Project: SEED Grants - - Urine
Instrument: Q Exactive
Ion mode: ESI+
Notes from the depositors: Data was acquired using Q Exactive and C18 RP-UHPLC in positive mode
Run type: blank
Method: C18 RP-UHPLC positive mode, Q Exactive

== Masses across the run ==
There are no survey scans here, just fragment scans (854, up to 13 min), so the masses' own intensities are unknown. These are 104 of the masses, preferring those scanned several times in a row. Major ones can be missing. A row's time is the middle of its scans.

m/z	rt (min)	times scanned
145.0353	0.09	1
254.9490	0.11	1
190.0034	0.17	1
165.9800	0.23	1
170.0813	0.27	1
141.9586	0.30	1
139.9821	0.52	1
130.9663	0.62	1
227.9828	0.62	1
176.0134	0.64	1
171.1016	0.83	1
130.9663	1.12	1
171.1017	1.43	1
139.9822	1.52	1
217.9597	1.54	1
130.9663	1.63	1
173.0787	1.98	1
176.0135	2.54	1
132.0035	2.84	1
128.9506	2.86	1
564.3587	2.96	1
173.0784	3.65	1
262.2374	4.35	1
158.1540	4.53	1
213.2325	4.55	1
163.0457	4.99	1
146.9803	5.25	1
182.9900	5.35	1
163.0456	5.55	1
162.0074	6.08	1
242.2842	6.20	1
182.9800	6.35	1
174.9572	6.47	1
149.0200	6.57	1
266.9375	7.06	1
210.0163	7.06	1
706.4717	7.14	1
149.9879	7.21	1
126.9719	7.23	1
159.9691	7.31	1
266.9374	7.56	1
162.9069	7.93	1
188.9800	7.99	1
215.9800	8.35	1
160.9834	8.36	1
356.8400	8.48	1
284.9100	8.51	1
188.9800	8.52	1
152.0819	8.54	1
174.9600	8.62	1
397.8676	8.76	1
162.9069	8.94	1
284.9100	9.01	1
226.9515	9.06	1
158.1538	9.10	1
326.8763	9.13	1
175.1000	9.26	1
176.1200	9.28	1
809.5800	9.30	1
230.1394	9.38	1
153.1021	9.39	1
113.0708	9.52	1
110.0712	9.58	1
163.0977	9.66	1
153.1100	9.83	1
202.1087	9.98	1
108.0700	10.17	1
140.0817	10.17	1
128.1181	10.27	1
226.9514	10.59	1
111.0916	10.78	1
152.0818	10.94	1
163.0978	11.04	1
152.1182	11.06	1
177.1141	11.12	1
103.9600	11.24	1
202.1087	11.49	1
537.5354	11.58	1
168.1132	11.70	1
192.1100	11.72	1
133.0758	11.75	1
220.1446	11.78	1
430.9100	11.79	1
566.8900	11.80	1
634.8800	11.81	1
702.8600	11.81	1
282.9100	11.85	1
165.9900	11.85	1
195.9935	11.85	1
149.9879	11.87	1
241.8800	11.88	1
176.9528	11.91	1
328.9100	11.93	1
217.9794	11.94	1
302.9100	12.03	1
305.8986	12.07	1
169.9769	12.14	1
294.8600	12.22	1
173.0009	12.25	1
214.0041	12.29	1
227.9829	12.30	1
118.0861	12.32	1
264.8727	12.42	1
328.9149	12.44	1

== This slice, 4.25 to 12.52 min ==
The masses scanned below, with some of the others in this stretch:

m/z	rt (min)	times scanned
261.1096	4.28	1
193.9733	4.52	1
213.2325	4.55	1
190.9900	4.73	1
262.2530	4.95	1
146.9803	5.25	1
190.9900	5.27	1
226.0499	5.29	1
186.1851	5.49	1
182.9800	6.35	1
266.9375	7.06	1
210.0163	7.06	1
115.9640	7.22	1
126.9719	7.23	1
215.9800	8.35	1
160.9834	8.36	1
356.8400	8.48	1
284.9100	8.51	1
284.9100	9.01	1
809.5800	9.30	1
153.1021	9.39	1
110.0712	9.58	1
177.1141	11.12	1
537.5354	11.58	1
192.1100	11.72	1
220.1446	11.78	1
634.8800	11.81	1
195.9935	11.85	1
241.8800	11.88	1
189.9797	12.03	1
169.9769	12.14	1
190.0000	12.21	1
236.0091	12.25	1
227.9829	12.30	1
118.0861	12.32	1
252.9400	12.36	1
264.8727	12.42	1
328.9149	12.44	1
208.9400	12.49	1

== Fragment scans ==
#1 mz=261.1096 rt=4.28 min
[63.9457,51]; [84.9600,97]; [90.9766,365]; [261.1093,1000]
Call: Ion formula probably C13H18NaO4+. Another ion of the same compound would help confirm this.

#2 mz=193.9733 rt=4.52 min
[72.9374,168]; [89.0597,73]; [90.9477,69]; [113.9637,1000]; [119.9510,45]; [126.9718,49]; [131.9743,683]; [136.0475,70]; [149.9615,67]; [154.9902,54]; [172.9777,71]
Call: Likely inorganic or metal-containing ion. Estimated probability 0.80.

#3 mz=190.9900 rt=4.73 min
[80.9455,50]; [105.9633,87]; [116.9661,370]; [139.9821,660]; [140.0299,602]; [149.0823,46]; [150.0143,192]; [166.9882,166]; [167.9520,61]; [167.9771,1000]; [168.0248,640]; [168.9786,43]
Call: Likely inorganic or metal-containing ion. Estimated probability 0.80.

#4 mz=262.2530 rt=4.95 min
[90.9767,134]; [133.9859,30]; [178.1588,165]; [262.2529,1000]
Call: C18H32N+; most likely C18H31N as [M+H]+. No structure assigned. Estimated probability 0.75.

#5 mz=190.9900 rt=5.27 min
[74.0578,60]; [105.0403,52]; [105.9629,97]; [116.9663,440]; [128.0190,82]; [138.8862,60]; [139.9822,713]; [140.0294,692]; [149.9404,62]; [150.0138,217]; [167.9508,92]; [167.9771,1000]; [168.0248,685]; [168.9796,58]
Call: Likely inorganic or metal-containing ion. Estimated probability 0.80.

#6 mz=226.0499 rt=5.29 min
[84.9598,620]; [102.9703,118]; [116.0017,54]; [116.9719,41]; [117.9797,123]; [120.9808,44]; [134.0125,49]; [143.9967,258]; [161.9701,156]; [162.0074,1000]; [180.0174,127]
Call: Likely calcium adduct ion: CaC7H12N3O3+. Estimated probability 0.79.

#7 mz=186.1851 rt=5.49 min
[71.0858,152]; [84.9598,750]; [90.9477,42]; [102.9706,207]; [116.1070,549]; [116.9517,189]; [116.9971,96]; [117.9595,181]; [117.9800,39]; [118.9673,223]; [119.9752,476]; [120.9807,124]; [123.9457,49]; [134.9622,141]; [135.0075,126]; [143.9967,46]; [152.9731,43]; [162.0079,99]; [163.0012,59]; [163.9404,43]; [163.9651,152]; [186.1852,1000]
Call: Assigned ions: 116.1070 C6H14NO+, 71.0858 C5H11+. C11H24NO+; most likely C11H23NO as [M+H]+. No structure assigned. Much of the strong signal is not assigned to this ion.

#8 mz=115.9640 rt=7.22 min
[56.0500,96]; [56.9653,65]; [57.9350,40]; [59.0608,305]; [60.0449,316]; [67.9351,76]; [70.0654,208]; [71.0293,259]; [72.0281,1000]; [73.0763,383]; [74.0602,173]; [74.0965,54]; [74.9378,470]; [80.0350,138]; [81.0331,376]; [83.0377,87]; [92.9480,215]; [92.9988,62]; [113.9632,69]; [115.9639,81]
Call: Unassigned.

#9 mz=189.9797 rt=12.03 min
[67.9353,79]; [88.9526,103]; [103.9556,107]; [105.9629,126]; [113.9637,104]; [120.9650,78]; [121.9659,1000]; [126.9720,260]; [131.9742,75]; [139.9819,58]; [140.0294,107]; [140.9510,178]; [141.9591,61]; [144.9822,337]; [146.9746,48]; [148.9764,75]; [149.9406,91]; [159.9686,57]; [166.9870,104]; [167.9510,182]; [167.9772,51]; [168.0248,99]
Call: Likely inorganic or metal-containing ion. Estimated probability 0.80.

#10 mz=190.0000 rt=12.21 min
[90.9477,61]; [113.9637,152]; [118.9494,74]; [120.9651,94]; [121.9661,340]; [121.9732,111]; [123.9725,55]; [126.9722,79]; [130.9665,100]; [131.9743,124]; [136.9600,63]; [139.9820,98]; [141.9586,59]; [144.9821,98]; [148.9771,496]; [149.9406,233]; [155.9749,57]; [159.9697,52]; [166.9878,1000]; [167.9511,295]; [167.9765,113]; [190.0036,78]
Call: Likely inorganic or metal-containing ion. Estimated probability 0.80.

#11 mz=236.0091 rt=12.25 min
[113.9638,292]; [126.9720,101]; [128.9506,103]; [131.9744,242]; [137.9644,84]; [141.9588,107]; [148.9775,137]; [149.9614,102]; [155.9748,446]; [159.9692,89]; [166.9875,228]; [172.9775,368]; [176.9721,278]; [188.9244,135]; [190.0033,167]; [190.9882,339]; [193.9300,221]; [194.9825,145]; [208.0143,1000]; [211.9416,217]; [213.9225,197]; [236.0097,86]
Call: Likely inorganic or metal-containing ion. Estimated probability 0.80.

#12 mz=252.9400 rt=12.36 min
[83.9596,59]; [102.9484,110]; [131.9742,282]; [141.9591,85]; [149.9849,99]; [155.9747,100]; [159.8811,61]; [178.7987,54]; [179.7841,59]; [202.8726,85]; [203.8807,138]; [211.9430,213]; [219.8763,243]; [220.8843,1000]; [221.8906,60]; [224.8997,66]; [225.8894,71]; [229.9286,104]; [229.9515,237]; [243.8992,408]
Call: Likely inorganic or metal-containing ion. Estimated probability 0.80.

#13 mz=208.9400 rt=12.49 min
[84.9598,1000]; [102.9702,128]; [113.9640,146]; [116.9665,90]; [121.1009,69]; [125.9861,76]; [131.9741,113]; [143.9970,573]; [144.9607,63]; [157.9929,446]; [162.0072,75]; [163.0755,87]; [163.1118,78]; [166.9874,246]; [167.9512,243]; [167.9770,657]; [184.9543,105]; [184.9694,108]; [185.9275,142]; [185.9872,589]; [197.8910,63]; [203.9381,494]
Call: Unknown.

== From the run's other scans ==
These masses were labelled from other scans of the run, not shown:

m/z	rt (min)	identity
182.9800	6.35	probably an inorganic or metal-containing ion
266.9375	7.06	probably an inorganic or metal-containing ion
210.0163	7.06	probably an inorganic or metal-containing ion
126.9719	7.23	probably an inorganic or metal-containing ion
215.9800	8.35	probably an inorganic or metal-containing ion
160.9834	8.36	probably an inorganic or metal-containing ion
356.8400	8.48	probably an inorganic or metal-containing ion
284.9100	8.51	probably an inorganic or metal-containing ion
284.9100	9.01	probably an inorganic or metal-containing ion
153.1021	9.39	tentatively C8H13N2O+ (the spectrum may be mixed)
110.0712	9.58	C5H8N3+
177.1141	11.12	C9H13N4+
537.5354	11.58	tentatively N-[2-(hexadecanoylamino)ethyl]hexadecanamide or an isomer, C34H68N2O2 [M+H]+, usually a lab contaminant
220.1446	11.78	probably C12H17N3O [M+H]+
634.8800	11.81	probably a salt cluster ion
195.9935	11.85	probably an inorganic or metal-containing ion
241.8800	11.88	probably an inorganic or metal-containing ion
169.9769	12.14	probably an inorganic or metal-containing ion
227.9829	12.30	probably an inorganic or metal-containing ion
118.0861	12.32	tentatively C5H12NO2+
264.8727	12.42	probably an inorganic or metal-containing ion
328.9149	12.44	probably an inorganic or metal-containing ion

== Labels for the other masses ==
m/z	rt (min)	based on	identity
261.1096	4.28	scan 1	tentatively C13H18NaO4+
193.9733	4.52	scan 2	probably an inorganic or metal-containing ion
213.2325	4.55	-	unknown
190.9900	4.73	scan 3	probably an inorganic or metal-containing ion
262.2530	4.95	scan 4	probably C18H31N [M+H]+
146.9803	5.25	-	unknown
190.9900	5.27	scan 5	probably an inorganic or metal-containing ion
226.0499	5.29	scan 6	probably a calcium adduct ion
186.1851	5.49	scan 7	probably C11H23NO [M+H]+ (the spectrum may be mixed)
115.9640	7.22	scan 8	unknown
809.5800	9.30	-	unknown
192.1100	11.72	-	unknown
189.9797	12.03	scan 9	probably an inorganic or metal-containing ion
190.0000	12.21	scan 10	probably an inorganic or metal-containing ion
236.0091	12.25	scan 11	probably an inorganic or metal-containing ion
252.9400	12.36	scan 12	probably an inorganic or metal-containing ion
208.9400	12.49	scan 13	unknown